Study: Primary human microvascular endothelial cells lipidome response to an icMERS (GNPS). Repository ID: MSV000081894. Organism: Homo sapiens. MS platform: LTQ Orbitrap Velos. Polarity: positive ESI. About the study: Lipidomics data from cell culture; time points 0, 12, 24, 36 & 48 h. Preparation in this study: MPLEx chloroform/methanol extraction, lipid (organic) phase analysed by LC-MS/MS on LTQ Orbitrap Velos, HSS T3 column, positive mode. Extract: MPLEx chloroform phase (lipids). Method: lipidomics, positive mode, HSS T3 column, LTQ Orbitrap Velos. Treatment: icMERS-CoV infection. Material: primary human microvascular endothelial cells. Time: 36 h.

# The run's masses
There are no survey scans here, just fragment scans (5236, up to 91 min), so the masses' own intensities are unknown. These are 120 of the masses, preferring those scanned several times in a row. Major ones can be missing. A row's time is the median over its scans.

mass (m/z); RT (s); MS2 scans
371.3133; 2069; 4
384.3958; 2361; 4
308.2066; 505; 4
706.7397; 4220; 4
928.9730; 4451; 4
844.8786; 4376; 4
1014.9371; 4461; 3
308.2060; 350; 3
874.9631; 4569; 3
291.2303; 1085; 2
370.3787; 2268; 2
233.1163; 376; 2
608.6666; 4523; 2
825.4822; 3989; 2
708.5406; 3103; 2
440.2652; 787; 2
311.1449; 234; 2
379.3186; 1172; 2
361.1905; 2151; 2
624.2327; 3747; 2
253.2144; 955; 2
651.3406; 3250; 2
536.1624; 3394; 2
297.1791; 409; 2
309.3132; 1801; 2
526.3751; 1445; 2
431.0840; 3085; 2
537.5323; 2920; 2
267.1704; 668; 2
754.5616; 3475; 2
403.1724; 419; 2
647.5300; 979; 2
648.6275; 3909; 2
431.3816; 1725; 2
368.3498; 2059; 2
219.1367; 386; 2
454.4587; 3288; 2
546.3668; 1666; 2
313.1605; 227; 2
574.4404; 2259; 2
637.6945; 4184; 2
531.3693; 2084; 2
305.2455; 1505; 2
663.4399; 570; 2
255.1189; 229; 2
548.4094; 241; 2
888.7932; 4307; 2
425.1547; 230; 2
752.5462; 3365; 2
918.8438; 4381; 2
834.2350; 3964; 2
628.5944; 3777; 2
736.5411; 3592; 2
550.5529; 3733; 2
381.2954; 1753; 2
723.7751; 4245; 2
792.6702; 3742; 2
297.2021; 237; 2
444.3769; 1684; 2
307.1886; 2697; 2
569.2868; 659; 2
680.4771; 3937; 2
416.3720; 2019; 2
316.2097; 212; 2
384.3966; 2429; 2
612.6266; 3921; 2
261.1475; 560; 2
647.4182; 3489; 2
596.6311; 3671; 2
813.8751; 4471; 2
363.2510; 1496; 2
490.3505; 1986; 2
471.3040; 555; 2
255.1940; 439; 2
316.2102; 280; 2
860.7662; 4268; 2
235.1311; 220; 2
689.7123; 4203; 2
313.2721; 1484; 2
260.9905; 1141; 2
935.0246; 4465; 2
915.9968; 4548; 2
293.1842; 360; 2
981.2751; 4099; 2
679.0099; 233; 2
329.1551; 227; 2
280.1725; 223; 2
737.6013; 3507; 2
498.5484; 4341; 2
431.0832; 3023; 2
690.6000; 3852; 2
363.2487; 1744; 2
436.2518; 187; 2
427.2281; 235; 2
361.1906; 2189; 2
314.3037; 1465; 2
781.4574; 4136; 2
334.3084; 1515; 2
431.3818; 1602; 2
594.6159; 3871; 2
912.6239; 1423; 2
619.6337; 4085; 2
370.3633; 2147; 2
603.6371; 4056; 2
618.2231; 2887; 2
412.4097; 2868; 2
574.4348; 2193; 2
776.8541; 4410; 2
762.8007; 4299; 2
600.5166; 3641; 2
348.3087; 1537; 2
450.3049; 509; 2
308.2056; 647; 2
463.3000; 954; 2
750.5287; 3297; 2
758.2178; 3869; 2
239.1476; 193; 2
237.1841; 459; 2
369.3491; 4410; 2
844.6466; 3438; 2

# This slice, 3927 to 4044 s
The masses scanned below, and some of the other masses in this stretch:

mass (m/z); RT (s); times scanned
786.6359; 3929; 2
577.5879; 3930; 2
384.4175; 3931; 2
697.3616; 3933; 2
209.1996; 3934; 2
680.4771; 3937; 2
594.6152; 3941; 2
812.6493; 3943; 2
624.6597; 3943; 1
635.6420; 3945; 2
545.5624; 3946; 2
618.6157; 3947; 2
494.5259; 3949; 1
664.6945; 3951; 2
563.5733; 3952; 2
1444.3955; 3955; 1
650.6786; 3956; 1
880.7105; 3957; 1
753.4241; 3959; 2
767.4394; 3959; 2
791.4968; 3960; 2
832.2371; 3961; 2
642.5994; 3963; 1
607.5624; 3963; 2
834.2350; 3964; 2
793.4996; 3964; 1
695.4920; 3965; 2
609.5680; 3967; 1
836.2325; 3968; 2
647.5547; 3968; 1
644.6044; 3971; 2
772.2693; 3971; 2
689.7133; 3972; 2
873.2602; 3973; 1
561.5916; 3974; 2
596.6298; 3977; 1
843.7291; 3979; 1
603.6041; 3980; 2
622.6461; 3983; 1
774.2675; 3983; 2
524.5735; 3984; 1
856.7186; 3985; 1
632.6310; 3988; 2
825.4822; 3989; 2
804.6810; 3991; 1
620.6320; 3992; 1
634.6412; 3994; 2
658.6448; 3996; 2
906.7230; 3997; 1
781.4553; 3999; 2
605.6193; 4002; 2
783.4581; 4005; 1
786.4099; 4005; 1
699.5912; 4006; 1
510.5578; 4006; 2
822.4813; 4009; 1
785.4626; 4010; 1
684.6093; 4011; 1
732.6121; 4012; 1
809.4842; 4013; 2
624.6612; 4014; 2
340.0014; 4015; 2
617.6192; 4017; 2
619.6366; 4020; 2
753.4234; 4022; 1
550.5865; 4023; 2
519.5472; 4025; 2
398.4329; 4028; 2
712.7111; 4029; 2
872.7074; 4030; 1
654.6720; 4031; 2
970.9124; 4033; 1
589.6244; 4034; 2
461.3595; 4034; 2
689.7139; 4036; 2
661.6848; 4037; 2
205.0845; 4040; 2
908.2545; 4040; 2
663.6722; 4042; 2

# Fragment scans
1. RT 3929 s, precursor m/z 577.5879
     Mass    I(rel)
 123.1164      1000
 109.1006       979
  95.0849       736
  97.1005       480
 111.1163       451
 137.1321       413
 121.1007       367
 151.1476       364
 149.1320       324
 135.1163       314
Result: Ion C39H77O2+, likely [M+H]+ of C39H76O2; structure open.
Assigned peaks: 151.1476 C11H19+ | 149.1320 C11H17+ | 137.1321 C10H17+ | 135.1163 C10H15+ | 123.1164 C9H15+ | 121.1007 C9H13+ | 111.1163 C8H15+ | 109.1006 C8H13+ | 97.1005 C7H13+ | 95.0849 C7H11+

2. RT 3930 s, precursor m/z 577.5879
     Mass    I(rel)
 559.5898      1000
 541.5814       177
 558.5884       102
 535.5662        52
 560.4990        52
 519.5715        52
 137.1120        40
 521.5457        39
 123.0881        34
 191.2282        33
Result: Ion formula probably C39H77O2+. This scan alone may not settle the call.

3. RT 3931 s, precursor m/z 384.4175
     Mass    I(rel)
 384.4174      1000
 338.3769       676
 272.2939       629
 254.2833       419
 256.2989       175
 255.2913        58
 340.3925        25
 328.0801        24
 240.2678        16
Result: Ion formula C25H54NO+; adduct and structure open. Likely class: Organonitrogen compounds.
Assigned peaks: 384.4174 precursor | 338.3769 C23H48N+ (loss of C2H6O) | 272.2939 C17H38NO+ (loss of C8H16) | 256.2989 C17H38N+ (loss of C8H16O) | 254.2833 C17H36N+ (loss of C8H18O)

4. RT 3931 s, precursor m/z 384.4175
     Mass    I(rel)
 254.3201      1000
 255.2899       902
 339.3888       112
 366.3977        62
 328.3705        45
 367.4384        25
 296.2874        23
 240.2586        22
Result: Ion formula C25H54NO+; adduct and structure open. This scan alone may not settle the call.

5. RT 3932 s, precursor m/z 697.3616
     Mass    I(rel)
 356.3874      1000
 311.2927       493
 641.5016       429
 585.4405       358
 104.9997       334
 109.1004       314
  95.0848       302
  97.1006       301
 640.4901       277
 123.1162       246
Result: By mass alone: 123.1162 C9H15+, 109.1004 C8H13+, 97.1006 C7H13+, 95.0848 C7H11+. No formula scored well. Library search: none.

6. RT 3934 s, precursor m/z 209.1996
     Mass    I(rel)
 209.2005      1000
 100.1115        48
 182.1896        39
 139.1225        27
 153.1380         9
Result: Ion C13H25N2+, likely [M+H]+ of C13H24N2; structure open.
Assigned peaks: 209.2005 precursor | 182.1896 C12H24N+ (loss of HCN) | 153.1380 C9H17N2+ (loss of C4H8) | 139.1225 C8H15N2+ (loss of C5H10) | 100.1115 C6H14N+ (loss of C7H11N)

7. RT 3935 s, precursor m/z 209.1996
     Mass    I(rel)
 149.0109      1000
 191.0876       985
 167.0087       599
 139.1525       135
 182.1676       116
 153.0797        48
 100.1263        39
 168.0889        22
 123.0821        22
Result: Ion formula C13H25N2+; adduct and structure open. This scan alone may not settle the call. Some main peaks are unassigned, so the spectrum may be mixed.

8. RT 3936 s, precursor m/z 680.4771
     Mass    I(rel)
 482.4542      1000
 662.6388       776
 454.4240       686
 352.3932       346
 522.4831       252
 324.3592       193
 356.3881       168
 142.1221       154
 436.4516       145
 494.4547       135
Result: By mass alone: 142.1221 C8H16NO+. No formula scored well. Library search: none.

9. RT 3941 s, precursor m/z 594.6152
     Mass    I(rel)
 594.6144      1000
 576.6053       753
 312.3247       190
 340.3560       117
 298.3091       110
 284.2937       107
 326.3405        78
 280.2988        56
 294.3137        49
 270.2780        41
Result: Ion formula C39H80NO2+; adduct and structure open.
Assigned peaks: 594.6144 precursor | 576.6053 C39H78NO+ (loss of H2O) | 340.3560 C22H46NO+ | 326.3405 C21H44NO+ | 312.3247 C20H42NO+ | 298.3091 C19H40NO+ | 294.3137 C20H40N+ | 284.2937 C18H38NO+ | 280.2988 C19H38N+ | 270.2780 C17H36NO+

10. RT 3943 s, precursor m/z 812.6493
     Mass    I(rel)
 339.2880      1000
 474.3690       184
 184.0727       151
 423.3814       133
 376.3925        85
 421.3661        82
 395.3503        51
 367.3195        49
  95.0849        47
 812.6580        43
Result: Ion C47H91NO7P+, likely [M+H]+ of C47H90NO7P; structure open. Likely class: Glycerophospholipids.
Assigned peaks: 812.6580 precursor | 474.3690 C26H53NO4P+ | 423.3814 C27H51O3+ | 421.3661 C27H49O3+ | 395.3503 C25H47O3+ | 376.3925 C26H50N+ | 367.3195 C23H43O3+ | 339.2880 C21H39O3+ | 184.0727 C5H15NO4P+ | 95.0849 C7H11+

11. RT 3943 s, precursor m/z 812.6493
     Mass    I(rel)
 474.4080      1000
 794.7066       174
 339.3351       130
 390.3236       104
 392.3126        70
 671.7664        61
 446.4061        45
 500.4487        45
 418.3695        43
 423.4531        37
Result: Ion formula C47H91NO7P+; adduct and structure open. This scan alone may not settle the call.

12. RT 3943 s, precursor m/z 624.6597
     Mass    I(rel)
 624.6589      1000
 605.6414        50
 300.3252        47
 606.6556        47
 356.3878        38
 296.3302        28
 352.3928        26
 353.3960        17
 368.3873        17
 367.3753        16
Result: Ion formula probably C41H86NO2+. This scan alone may not settle the call.
Assigned peaks: 624.6589 precursor | 368.3873 C24H50NO+ | 356.3878 C23H50NO+ | 352.3928 C24H50N+ | 300.3252 C19H42NO+ | 296.3302 C20H42N+

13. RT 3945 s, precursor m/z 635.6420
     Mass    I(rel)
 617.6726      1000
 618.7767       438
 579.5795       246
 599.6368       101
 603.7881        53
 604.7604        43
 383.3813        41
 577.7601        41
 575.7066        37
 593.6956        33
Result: Reads as inorganic or metal-containing ion.

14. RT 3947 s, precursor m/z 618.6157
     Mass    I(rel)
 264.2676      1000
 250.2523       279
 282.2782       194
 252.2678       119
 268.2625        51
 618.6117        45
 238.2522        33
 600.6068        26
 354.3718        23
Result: The fragments point to ceramide: Cer 18:1;O2/23:0, C41H81NO3, [M+H-H2O]+. Double-bond positions are not determined.
Assigned peaks: 618.6117 precursor | 282.2782 C18H36NO+ | 268.2625 C17H34NO+ | 264.2676 C18H34N+ | 252.2678 C17H34N+ | 250.2523 C17H32N+

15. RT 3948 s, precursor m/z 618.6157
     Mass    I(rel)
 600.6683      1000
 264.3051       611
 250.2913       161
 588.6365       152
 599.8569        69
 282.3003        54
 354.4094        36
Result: Ion formula probably C41H80NO2+. This scan alone may not settle the call. Some main peaks are unassigned, so the spectrum may be mixed.

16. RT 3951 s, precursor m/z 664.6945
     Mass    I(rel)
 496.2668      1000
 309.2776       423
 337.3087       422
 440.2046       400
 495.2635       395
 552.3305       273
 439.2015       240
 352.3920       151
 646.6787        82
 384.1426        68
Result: No formula scored well. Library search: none.

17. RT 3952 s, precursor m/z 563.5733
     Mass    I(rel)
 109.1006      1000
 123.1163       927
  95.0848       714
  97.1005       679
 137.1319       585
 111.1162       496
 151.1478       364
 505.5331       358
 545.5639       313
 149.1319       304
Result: Ion C38H75O2+, likely [M+H]+ of C38H74O2; structure open.
Assigned peaks: 545.5639 C38H73O+ (loss of H2O) | 505.5331 C35H69O+ (loss of C3H6O) | 151.1478 C11H19+ | 149.1319 C11H17+ | 137.1319 C10H17+ | 123.1163 C9H15+ | 111.1162 C8H15+ | 109.1006 C8H13+ | 97.1005 C7H13+ | 95.0848 C7H11+

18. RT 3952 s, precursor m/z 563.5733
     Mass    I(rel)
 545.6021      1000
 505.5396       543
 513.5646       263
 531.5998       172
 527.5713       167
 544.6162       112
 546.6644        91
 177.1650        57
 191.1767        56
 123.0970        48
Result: Ion formula C38H75O2+; adduct and structure open. This scan alone may not settle the call.

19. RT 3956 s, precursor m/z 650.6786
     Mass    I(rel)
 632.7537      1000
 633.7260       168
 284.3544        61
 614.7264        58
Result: Reads as inorganic or metal-containing ion.

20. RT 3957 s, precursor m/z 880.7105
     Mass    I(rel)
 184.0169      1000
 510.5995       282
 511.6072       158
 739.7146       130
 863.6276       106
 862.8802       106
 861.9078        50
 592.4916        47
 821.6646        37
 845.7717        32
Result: Ion formula probably C52H99NO7P+.

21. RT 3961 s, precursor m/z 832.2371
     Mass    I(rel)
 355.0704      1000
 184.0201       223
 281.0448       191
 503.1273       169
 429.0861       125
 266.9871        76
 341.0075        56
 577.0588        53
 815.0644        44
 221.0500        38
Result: Reads as siloxane background ion. This scan alone may not settle the call.

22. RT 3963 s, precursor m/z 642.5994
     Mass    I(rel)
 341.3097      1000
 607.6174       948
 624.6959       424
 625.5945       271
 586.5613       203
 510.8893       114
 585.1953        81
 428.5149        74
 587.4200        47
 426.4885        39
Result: Ion formula C39H80NO5+; adduct and structure open.

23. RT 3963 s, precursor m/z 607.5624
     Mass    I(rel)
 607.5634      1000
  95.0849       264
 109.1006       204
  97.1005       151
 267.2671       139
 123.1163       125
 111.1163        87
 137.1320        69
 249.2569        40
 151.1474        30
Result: Ion formula C39H75O4+; adduct and structure open. Likely class: Glycerolipids.
Assigned peaks: 607.5634 precursor | 267.2671 C18H35O+ | 249.2569 C18H33+ | 151.1474 C11H19+ | 137.1320 C10H17+ | 123.1163 C9H15+ | 111.1163 C8H15+ | 109.1006 C8H13+ | 97.1005 C7H13+ | 95.0849 C7H11+

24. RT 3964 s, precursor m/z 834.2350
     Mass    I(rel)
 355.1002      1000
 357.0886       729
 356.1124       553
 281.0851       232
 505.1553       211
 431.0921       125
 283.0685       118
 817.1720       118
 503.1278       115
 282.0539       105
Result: Reads as siloxane background ion. This scan alone may not settle the call.

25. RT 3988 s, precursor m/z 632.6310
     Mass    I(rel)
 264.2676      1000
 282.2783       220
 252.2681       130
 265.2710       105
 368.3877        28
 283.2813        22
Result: ceramide; Cer 18:1;O2/24:0; C42H83NO3; [M+H-H2O]+.
Assigned peaks: 282.2783 C18H36NO+ | 264.2676 C18H34N+ | 252.2681 C17H34N+

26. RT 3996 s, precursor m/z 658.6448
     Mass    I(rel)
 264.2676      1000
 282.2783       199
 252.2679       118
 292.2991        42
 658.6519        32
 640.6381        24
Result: Cer 18:1;O2/26:1, C44H85NO3, [M+H-H2O]+; ceramide by its class-specific fragments.
Assigned peaks: 658.6519 precursor | 292.2991 C20H38N+ | 282.2783 C18H36NO+ | 264.2676 C18H34N+ | 252.2679 C17H34N+

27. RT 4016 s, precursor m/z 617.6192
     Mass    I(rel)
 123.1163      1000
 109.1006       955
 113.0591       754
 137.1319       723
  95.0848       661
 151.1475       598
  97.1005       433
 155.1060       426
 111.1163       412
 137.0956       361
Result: Tentative formulas, best first: C42H81O2+, score 0.84. Assuming C42H81O2+: fragment formulas: 155.1060 C9H15O2+, 151.1475 C11H19+, 137.1319 C10H17+, 137.0956 C9H13O+, 123.1163 C9H15+, 113.0591 C6H9O2+, 111.1163 C8H15+, 109.1006 C8H13+, 97.1005 C7H13+, 95.0848 C7H11+. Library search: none.

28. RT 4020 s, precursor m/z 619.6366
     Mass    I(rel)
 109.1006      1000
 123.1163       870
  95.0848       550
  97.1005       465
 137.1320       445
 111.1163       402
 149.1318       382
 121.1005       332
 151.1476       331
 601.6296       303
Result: Ion C42H83O2+, likely [M+H]+ of C42H82O2; structure open.
Assigned peaks: 151.1476 C11H19+ | 149.1318 C11H17+ | 137.1320 C10H17+ | 123.1163 C9H15+ | 121.1005 C9H13+ | 111.1163 C8H15+ | 109.1006 C8H13+ | 97.1005 C7H13+ | 95.0848 C7H11+

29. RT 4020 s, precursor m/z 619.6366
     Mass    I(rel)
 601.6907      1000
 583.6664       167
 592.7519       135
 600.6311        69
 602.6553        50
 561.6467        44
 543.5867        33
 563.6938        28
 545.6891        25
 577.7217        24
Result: Reads as inorganic or metal-containing ion.

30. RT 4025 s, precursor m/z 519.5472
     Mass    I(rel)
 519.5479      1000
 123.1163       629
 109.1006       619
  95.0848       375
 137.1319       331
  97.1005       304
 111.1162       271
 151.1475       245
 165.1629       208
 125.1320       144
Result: Ion C36H71O+, likely [M+H]+ of C36H70O; structure open.
Assigned peaks: 519.5479 precursor | 165.1629 C12H21+ | 151.1475 C11H19+ | 137.1319 C10H17+ | 125.1320 C9H17+ | 123.1163 C9H15+ | 111.1162 C8H15+ | 109.1006 C8H13+ | 97.1005 C7H13+ | 95.0848 C7H11+
Chance of each structure for C36H70O [M+H]+: hexatriacont-27-en-2-one, CCCCCCCCC=CCCCCCCCCCCCCCCCCCCCCCCCCC(C)=O (0.14) | hexatriacont-27-en-18-one, CCCCCCCCC=CCCCCCCCCC(=O)CCCCCCCCCCCCCCCCC (0.04) | none of these (0.82)

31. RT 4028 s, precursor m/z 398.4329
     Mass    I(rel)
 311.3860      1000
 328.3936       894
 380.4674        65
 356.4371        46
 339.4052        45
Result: Ion formula C26H56NO+; adduct and structure open. This scan alone may not settle the call.

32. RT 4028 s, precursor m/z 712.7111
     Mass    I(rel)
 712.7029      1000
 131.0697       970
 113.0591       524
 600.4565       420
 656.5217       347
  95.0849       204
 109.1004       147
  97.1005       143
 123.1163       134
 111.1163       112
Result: By mass alone: 123.1163 C9H15+, 111.1163 C8H15+, 109.1004 C8H13+, 97.1005 C7H13+, 95.0849 C7H11+. No formula scored well. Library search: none.

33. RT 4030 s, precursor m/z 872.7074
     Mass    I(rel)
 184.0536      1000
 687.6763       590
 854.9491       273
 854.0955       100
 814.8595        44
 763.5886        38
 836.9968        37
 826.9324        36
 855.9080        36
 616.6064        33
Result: Ion formula probably C50H99NO8P+. This scan alone may not settle the call.

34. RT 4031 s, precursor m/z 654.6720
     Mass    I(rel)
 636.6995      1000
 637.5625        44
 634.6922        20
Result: Reads as inorganic or metal-containing ion.

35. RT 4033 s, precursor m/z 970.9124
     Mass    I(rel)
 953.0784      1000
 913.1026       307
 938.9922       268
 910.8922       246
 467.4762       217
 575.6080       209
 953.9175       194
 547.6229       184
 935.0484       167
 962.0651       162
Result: Ion formula probably C63H120NO5+.

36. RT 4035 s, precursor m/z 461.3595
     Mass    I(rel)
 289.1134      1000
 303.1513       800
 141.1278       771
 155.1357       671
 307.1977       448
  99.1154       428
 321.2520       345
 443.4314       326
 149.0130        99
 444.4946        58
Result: Ion formula C29H49O4+; adduct and structure open. This scan alone may not settle the call. Some main peaks are unassigned, so the spectrum may be mixed.

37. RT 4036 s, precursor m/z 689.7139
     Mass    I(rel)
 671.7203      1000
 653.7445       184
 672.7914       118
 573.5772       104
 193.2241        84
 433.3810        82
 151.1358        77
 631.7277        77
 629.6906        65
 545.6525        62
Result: Reads as inorganic or metal-containing ion.

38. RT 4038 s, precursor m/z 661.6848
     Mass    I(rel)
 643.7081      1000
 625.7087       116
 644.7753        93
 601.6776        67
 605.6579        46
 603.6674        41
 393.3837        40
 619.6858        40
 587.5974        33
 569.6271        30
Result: Reads as inorganic or metal-containing ion.

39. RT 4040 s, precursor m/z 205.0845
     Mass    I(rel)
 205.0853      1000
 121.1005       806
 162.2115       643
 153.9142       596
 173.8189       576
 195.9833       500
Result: Ion formula probably C12H13O3+.

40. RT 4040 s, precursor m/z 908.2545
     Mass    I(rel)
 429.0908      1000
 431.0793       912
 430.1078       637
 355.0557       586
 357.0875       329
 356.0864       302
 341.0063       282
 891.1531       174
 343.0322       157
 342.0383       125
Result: Reads as siloxane background ion. This scan alone may not settle the call.

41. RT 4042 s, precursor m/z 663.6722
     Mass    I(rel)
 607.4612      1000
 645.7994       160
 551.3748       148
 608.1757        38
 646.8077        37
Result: Ion formula probably C43H87N2O2+. Another ion of the same compound would help confirm this. Some main peaks are unassigned, so the spectrum may be mixed.

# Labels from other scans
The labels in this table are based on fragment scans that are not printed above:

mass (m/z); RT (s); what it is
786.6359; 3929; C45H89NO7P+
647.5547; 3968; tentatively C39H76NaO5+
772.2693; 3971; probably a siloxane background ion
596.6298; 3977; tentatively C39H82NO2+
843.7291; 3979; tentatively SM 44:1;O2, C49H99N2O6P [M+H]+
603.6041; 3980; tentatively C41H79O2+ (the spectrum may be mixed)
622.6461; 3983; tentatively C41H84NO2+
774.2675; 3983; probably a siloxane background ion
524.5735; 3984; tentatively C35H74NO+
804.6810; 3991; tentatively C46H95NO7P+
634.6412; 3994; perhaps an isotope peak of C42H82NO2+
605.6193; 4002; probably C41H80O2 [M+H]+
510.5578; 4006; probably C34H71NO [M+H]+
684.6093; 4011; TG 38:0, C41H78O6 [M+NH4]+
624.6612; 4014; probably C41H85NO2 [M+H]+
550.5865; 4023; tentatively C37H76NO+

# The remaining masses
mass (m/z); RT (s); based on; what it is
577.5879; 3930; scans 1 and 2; probably C39H76O2 [M+H]+
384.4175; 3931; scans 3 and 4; C25H54NO+
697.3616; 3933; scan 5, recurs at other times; unknown (perhaps background, or a peak's tail)
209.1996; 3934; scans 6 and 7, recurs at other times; probably C13H24N2 [M+H]+ (perhaps background, or a peak's tail)
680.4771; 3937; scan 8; unknown
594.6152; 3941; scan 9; C39H80NO2+
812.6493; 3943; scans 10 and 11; probably C47H90NO7P [M+H]+
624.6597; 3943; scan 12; tentatively C41H86NO2+
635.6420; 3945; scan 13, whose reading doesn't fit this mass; unknown
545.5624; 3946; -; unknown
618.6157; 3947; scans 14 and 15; Cer 18:1;O2/23:0, C41H81NO3 [M+H-H2O]+
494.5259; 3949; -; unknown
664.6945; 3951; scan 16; unknown
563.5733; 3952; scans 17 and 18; probably C38H74O2 [M+H]+
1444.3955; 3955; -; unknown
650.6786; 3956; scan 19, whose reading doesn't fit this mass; unknown
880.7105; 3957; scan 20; tentatively C52H99NO7P+
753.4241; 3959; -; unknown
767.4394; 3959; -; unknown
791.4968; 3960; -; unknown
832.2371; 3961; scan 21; probably a siloxane background ion
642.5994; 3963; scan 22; probably C39H80NO5+
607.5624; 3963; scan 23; C39H75O4+
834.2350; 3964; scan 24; probably a siloxane background ion
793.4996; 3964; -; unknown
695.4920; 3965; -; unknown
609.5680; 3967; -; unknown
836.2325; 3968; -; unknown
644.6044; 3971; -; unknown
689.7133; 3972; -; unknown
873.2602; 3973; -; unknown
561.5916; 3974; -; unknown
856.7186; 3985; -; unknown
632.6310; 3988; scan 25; Cer 18:1;O2/24:0, C42H83NO3 [M+H-H2O]+
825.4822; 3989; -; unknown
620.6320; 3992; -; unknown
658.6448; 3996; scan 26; Cer 18:1;O2/26:1, C44H85NO3 [M+H-H2O]+
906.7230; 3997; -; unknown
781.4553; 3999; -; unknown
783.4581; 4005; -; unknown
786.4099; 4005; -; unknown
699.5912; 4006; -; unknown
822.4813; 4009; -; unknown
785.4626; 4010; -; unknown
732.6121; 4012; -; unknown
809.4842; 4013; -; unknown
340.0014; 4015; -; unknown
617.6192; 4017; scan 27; unknown
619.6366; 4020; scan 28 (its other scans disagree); probably C42H82O2 [M+H]+
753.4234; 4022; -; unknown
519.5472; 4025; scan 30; probably C36H70O [M+H]+
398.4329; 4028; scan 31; probably C26H56NO+
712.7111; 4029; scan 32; unknown
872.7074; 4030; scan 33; tentatively C50H99NO8P+
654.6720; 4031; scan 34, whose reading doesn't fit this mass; unknown
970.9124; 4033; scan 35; tentatively C63H120NO5+
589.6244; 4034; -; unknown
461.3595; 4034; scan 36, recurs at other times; probably C29H49O4+ (the spectrum may be mixed) (perhaps background, or a peak's tail)
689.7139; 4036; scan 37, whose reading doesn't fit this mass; unknown
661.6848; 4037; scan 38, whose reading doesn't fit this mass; unknown
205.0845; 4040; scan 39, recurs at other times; tentatively C12H13O3+ (perhaps background, or a peak's tail)
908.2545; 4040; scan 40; probably a siloxane background ion
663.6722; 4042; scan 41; tentatively C43H87N2O2+ (the spectrum may be mixed)